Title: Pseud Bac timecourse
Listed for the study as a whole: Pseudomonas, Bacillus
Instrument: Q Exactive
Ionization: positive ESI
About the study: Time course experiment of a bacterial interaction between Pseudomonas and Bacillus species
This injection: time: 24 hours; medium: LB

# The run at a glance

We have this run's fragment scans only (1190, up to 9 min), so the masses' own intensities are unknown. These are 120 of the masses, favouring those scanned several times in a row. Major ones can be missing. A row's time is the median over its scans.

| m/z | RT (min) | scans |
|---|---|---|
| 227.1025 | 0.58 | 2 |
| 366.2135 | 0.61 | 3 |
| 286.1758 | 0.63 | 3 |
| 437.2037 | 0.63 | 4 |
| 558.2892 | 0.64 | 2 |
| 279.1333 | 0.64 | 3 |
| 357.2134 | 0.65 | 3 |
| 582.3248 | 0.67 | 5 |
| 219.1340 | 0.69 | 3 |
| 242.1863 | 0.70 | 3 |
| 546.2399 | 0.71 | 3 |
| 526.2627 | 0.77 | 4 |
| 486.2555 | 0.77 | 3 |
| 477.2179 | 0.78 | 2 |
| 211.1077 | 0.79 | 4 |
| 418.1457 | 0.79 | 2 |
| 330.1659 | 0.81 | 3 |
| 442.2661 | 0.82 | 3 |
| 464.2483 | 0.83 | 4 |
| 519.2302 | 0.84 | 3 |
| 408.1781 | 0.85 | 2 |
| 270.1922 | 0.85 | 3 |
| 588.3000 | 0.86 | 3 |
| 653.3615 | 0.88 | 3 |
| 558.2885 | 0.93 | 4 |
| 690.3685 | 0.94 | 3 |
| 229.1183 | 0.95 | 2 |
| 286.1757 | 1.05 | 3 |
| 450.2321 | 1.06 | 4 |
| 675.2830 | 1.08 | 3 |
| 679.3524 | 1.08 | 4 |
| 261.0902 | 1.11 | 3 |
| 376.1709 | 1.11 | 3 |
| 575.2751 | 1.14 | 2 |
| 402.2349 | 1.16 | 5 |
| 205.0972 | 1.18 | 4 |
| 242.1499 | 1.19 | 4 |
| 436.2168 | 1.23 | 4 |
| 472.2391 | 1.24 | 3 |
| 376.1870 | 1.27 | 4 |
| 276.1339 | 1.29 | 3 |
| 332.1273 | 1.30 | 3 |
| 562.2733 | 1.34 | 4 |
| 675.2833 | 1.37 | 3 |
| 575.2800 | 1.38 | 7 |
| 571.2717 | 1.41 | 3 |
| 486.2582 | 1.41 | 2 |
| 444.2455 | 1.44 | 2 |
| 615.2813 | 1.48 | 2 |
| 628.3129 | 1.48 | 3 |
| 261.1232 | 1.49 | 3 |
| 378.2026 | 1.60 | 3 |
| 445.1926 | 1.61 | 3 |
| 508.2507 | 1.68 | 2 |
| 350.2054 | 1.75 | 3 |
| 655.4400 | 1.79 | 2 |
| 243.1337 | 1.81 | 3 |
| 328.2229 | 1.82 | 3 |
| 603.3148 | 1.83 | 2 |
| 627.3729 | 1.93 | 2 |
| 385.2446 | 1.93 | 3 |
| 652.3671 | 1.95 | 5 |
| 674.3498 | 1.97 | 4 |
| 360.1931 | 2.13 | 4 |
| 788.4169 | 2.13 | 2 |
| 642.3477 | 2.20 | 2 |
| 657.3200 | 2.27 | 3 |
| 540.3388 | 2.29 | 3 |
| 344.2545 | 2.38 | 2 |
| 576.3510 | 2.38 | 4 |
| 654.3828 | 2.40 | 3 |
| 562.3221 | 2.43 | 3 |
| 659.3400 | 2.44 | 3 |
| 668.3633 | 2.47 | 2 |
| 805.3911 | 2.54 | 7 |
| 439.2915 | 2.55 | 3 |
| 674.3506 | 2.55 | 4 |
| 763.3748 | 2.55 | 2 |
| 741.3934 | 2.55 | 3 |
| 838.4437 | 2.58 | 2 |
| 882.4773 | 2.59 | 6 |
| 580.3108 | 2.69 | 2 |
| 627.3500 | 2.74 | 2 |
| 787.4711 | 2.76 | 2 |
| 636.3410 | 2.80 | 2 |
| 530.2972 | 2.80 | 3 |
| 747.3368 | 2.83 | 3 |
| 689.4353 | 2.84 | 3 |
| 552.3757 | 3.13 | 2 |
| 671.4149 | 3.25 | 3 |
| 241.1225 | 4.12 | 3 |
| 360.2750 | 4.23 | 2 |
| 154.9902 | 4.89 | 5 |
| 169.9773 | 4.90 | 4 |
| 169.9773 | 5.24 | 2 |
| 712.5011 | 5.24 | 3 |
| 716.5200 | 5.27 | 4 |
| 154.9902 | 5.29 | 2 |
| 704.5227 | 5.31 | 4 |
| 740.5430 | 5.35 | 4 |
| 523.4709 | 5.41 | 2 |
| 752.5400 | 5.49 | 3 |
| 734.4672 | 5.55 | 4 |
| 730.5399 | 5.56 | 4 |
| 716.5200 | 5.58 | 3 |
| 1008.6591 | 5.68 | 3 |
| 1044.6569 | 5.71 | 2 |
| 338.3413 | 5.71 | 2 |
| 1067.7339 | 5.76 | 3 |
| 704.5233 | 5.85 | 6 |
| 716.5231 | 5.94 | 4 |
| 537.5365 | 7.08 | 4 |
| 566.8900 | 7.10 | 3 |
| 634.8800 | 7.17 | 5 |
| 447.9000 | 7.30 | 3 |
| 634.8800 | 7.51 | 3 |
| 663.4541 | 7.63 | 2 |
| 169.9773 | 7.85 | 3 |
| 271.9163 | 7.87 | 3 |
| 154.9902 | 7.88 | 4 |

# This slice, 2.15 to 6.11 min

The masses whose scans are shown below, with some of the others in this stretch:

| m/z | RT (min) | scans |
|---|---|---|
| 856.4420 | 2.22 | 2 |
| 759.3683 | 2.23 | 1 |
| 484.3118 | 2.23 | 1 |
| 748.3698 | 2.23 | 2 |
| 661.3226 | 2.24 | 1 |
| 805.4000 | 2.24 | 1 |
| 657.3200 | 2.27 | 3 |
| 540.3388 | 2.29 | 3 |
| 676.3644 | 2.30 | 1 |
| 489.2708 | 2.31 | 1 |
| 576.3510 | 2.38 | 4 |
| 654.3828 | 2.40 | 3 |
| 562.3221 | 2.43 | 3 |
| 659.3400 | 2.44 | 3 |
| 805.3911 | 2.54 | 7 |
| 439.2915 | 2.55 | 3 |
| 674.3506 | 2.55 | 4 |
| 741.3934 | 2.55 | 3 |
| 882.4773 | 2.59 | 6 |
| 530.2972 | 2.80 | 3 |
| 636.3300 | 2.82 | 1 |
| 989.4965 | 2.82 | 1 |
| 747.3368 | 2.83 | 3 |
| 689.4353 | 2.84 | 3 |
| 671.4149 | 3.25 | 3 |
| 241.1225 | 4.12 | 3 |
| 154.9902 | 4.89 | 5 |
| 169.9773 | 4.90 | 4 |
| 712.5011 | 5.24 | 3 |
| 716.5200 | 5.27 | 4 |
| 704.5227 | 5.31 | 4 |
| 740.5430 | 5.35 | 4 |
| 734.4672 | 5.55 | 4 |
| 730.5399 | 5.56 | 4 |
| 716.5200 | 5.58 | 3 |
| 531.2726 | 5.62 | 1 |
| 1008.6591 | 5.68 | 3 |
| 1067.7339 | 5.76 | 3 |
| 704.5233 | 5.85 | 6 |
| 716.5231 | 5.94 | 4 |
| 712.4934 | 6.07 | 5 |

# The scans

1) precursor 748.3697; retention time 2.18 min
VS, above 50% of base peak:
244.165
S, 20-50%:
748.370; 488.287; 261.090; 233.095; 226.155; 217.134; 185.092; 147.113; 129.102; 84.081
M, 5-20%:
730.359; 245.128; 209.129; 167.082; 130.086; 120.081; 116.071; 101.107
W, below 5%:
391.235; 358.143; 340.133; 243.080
Likely CSCCC(NC(=O)C(N)CCC(=O)O)C(=O)N1CCCC1C(=O)NC(Cc1ccccc1)C(=O)N1CCCC1C(=O)NC(CCCCN)C(=O)O or a close isomer (C35H53N7O9S, [M+H]+).
Annotated peaks: 748.370 = precursor; 730.359 = C35H52N7O8S+ (H2O lost); 391.235 = C20H31N4O4+; 245.128 = C14H17N2O2+; 244.165 = C11H22N3O3+; 226.155 = C11H20N3O2+; 217.134 = C13H17N2O+; 209.129 = C11H17N2O2+; 185.092 = C8H13N2O3+; 167.082 = C8H11N2O2+; 147.113 = C6H15N2O2+; 130.086 = C6H12NO2+; 129.102 = C6H13N2O+; 120.081 = C8H10N+; 116.071 = C5H10NO2+; 101.107 = C5H13N2+; 84.081 = C5H10N+

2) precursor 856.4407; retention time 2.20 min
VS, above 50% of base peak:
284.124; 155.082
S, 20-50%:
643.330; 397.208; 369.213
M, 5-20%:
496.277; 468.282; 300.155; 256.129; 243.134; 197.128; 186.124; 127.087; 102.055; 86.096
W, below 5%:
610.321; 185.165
Ion C37H62N9O14+, likely [M+H]+ of C37H61N9O14; structure open.
Annotated peaks: 300.155 = C13H22N3O5+; 284.124 = C12H18N3O5+; 256.129 = C11H18N3O4+; 243.134 = C11H19N2O4+; 197.128 = C10H17N2O2+; 186.124 = C8H16N3O2+; 185.165 = C10H21N2O+; 155.082 = C7H11N2O2+; 127.087 = C6H11N2O+; 102.055 = C4H8NO2+; 86.096 = C5H12N+

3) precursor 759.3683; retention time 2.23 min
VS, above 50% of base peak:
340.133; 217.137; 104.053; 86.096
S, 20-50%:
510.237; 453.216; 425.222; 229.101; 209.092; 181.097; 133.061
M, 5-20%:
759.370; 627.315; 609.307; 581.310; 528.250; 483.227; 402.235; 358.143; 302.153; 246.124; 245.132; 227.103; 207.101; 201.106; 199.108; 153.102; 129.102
Tentative composition C32H55N8O11S+.
Chance of each structure for C32H54N8O11S [M+H]+: CSCCC(NC(=O)C1CCCN1C(=O)C(N)CCC(=O)O)C(=O)NC(CC(C)C)C(=O)NCC(=O)NC(C(=O)NC(CC(N)=O)C(=O)O)C(C)C (in silico), p=0.16; other, p=0.84
Annotated peaks: 759.370 = precursor; 246.124 = C13H16N3O2+; 217.137 = C10H21N2OS+; 207.101 = C12H15O3+; 153.102 = C8H13N2O+; 133.061 = C4H9N2O3+; 129.102 = C6H13N2O+; 104.053 = C4H10NS+; 86.096 = C5H12N+

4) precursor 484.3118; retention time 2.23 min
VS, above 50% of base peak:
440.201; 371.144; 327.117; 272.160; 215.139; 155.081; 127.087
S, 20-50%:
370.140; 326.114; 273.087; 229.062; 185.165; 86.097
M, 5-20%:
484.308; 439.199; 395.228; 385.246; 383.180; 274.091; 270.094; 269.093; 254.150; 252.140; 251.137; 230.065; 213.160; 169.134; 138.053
Ion C23H42N5O6+, likely [M+H]+ of C23H41N5O6; structure open. This scan alone may not settle the call.
Chance of each structure for C23H41N5O6 [M+H]+: CC(C)CC(NC(=O)C(N)C(C)C)C(=O)NCC(=O)N1CCCC1C(=O)NC(C(=O)O)C(C)C, p=0.16; CCC(C)C(NC(=O)C(N)C(C)C)C(=O)NCC(=O)N1CCCC1C(=O)NC(C(=O)O)C(C)C (in silico), p=0.03; other, p=0.81
Annotated peaks: 484.308 = precursor; 395.228 = C19H31N4O5+ (C4H11NO lost); 274.091 = C9H14N4O6+•; 272.160 = C12H22N3O4+; 254.150 = C12H20N3O3+; 230.065 = C9H12NO6+; 229.062 = C12H9N2O3+; 215.139 = C10H19N2O3+; 213.160 = C11H21N2O2+; 185.165 = C10H21N2O+; 169.134 = C9H17N2O+; 155.081 = C7H11N2O2+; 127.087 = C6H11N2O+; 86.097 = C5H12N+

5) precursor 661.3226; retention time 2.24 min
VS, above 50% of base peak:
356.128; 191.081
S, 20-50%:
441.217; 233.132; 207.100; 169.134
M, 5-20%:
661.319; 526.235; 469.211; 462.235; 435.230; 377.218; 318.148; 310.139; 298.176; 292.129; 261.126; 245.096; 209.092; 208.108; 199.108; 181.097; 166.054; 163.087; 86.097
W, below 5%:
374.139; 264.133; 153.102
Tentative formulas, best first: C36H45N4O8+ 0.19. By mass alone: 169.134 C9H17N2O+, 86.097 C5H12N+.

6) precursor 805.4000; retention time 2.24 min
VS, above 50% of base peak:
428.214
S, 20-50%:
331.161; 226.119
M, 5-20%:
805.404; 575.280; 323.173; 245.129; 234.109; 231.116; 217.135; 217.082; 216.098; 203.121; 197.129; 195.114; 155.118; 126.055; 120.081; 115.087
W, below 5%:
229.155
By mass alone: 155.118 C8H15N2O+, 126.055 C6H8NO2+, 120.081 C8H10N+, 115.087 C5H11N2O+.

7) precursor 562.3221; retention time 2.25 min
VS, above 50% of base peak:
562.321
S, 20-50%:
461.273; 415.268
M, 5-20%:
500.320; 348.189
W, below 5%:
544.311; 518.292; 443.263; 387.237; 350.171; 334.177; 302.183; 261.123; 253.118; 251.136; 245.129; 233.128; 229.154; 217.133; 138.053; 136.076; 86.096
[M+Na]+ of C26H45N5O7; a weak lead is CCC(C)C(N)C(=O)N1CCCC1C(=O)N1CCCC1C(=O)NC(CC(C)C)C(=O)NC(C(=O)O)C(C)O or something close to it.
Chance of each structure for C26H45N5O7 [M+Na]+: CCC(C)C(N)C(=O)N1CCCC1C(=O)N1CCCC1C(=O)NC(CC(C)C)C(=O)NC(C(=O)O)C(C)O, p=0.26; CCC(C)C(N)C(=O)N1CCCC1C(=O)N1CCCC1C(=O)NC(C(=O)NC(C(=O)O)C(C)O)C(C)CC (in silico), p=0.05; CC(C)CC(N)C(=O)N1CCCC1C(=O)N1CCCC1C(=O)NC(CC(C)C)C(=O)NC(C(=O)O)C(C)O (in silico), p=0.03; CCC(C)C(NC(=O)C1CCCN1C(=O)C1CCCN1C(=O)C(N)CC(C)C)C(=O)NC(C(=O)O)C(C)O (in silico), p=0.03; other, p=0.63
Annotated peaks: 562.321 = precursor; 544.311 = C26H43N5NaO6+ (H2O lost); 500.320 = C25H43N5NaO4+ (CH2O3 lost); 461.273 = C22H38N4NaO5+; 443.263 = C22H36N4NaO4+; 350.171 = C17H24N3O5+; 334.177 = C17H24N3O4+; 302.183 = C12H24N5O4+; 261.123 = C14H17N2O3+; 253.118 = C12H17N2O4+; 251.136 = C11H20N2NaO3+; 233.128 = C13H17N2O2+; 229.154 = C11H21N2O3+; 217.133 = C13H17N2O+; 138.053 = C5H9NNaO2+; 136.076 = C8H10NO+; 86.096 = C5H12N+

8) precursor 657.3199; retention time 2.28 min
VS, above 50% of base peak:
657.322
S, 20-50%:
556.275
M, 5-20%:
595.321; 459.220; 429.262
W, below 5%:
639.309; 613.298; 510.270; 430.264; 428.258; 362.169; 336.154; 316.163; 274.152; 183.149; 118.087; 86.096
Ion C30H46N6NaO9+, likely [M+Na]+ of C30H46N6O9; structure open. This scan alone may not settle the call.
Chance of each structure for C30H46N6O9 [M+Na]+: CC(C)CC(NC(=O)C1CCCN1C(=O)C1CCC(=O)N1)C(=O)N1CCCC1C(=O)N1CCCC1C(=O)NC(C(=O)O)C(C)O (in silico), p=0.11; CCC(C)C(NC(=O)C1CCCN1C(=O)C1CCC(=O)N1)C(=O)N1CCCC1C(=O)N1CCCC1C(=O)NC(C(=O)O)C(C)O (in silico), p=0.07; other, p=0.82
Annotated peaks: 657.322 = precursor; 639.309 = C30H44N6NaO8+ (H2O lost); 595.321 = C29H44N6NaO6+ (CH2O3 lost); 430.264 = C17H37N5NaO6+; 362.169 = C16H25N3NaO5+; 336.154 = C14H23N3NaO5+; 316.163 = C15H23N3NaO3+; 274.152 = C13H21N3NaO2+; 183.149 = C10H19N2O+; 118.087 = C5H12NO2+; 86.096 = C5H12N+

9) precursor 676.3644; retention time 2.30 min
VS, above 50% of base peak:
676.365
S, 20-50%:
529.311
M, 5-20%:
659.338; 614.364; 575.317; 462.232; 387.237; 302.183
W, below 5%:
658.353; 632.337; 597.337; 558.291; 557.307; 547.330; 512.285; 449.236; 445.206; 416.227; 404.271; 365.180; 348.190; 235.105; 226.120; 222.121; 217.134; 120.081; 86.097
[M+Na]+ of C30H51N7O9; a weak lead is CCC(C)C(NC(=O)C(N)CC(N)=O)C(=O)N1CCCC1C(=O)N1CCCC1C(=O)NC(CC(C)C)C(=O)NC(C(=O)O)C(C)O or something close to it.
Annotated peaks: 676.365 = precursor; 659.338 = C30H48N6NaO9+ (NH3 lost); 658.353 = C30H49N7NaO8+ (H2O lost); 632.337 = C28H47N7NaO8+ (C2H4O lost); 614.364 = C29H49N7NaO6+ (CH2O3 lost); 597.337 = C29H46N6NaO6+ (CH5NO3 lost); 235.105 = C10H16N2NaO3+; 222.121 = C9H17N3NaO2+; 217.134 = C13H17N2O+; 120.081 = C8H10N+; 86.097 = C5H12N+

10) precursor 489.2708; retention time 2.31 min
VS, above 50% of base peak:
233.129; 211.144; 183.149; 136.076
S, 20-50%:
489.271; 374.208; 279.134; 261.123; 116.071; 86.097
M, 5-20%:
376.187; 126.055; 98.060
[M+H]+ of C25H36N4O6; a weak lead is CC(C)CC(N)C(=O)N1CCCC1C(=O)NC(Cc1ccc(O)cc1)C(=O)N1CCCC1C(=O)O or something close to it. Class: Polypeptides.
Chance of each structure for C25H36N4O6 [M+H]+: CC(C)CC(N)C(=O)N1CCCC1C(=O)NC(Cc1ccc(O)cc1)C(=O)N1CCCC1C(=O)O, p=0.34; CCC(C)C(N)C(=O)N1CCCC1C(=O)NC(Cc1ccc(O)cc1)C(=O)N1CCCC1C(=O)O (in silico), p=0.06; other, p=0.60
Annotated peaks: 489.271 = precursor; 376.187 = C19H26N3O5+; 374.208 = C20H28N3O4+; 279.134 = C14H19N2O4+; 261.123 = C14H17N2O3+; 233.129 = C13H17N2O2+; 211.144 = C11H19N2O2+; 183.149 = C10H19N2O+; 136.076 = C8H10NO+; 126.055 = C6H8NO2+; 116.071 = C5H10NO2+; 98.060 = C5H8NO+; 86.097 = C5H12N+

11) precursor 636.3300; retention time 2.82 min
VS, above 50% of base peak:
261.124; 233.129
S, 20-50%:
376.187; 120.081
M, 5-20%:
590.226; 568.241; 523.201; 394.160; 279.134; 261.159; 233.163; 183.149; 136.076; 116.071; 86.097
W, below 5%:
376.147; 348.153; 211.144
By mass alone: 136.076 C8H10NO+, 120.081 C8H10N+, 116.071 C5H10NO2+, 86.097 C5H12N+.

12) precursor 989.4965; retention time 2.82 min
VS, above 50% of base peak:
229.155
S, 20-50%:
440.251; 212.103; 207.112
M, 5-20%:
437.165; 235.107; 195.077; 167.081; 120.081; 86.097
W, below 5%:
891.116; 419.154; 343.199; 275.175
By mass alone: 120.081 C8H10N+, 86.097 C5H12N+.

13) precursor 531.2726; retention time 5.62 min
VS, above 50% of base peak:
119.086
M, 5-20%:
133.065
Tentative formulas, best first: C26H44O9P+ 0.61; C25H43N2O8S+ 0.16; C33H39O6+ 0.11. The first would be C26H43O9P as [M+H]+. Under C26H44O9P+: peaks explained: 133.065 C9H9O+, 119.086 C9H11+.

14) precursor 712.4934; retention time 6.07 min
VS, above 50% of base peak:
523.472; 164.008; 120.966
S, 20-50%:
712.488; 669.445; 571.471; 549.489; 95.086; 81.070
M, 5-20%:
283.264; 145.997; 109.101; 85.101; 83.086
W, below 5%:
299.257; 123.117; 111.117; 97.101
By mass alone: 109.101 C8H13+, 95.086 C7H11+, 85.101 C6H13+, 83.086 C6H11+, 81.070 C6H9+.

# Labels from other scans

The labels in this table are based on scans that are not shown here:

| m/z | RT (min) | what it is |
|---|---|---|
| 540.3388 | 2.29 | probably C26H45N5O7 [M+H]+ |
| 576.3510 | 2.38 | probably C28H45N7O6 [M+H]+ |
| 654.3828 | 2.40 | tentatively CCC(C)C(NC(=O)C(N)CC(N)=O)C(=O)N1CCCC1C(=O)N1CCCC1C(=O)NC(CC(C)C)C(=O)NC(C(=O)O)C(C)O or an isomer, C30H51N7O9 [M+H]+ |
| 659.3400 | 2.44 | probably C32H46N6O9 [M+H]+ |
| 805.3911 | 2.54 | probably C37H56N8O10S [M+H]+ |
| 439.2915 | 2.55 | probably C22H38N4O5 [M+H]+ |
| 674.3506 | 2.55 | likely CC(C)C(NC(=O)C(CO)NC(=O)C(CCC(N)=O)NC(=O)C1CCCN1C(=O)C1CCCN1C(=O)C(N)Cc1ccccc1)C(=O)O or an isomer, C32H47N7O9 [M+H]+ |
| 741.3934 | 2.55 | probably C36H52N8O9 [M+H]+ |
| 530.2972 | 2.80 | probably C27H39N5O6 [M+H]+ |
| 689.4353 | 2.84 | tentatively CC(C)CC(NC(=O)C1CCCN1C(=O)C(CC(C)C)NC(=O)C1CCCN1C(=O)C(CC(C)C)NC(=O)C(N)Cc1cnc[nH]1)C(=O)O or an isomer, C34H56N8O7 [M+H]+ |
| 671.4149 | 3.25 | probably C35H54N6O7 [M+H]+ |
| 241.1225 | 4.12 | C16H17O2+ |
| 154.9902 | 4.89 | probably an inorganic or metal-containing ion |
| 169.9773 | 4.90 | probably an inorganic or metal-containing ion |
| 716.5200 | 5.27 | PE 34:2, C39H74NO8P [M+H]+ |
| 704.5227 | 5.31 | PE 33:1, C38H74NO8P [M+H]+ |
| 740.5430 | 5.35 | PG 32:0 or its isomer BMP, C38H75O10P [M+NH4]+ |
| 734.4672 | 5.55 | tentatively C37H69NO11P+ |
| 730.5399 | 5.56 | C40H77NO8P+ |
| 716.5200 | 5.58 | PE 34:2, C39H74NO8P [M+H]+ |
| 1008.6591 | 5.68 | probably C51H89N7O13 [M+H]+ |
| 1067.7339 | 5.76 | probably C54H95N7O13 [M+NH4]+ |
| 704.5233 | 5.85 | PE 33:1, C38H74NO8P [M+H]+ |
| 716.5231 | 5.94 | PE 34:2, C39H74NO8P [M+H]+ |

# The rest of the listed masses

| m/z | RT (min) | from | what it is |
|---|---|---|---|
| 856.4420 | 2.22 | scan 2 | probably C37H61N9O14 [M+H]+ |
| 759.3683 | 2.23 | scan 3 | tentatively C32H55N8O11S+ |
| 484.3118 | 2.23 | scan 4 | probably C23H41N5O6 [M+H]+ |
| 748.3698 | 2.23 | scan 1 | likely CSCCC(NC(=O)C(N)CCC(=O)O)C(=O)N1CCCC1C(=O)NC(Cc1ccccc1)C(=O)N1CCCC1C(=O)NC(CCCCN)C(=O)O or an isomer, C35H53N7O9S [M+H]+ |
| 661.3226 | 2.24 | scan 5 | not assigned |
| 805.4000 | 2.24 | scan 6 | not assigned |
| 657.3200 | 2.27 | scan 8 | probably C30H46N6O9 [M+Na]+ |
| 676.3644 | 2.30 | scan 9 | tentatively CCC(C)C(NC(=O)C(N)CC(N)=O)C(=O)N1CCCC1C(=O)N1CCCC1C(=O)NC(CC(C)C)C(=O)NC(C(=O)O)C(C)O or an isomer, C30H51N7O9 [M+Na]+ |
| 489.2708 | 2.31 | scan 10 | tentatively CC(C)CC(N)C(=O)N1CCCC1C(=O)NC(Cc1ccc(O)cc1)C(=O)N1CCCC1C(=O)O or an isomer, C25H36N4O6 [M+H]+ |
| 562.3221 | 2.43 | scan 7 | tentatively CCC(C)C(N)C(=O)N1CCCC1C(=O)N1CCCC1C(=O)NC(CC(C)C)C(=O)NC(C(=O)O)C(C)O or an isomer, C26H45N5O7 [M+Na]+ |
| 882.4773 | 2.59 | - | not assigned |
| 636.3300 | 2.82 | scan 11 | not assigned |
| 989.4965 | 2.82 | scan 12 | not assigned |
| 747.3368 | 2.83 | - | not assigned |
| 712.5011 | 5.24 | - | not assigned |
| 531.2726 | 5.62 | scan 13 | not assigned |
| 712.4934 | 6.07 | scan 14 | not assigned |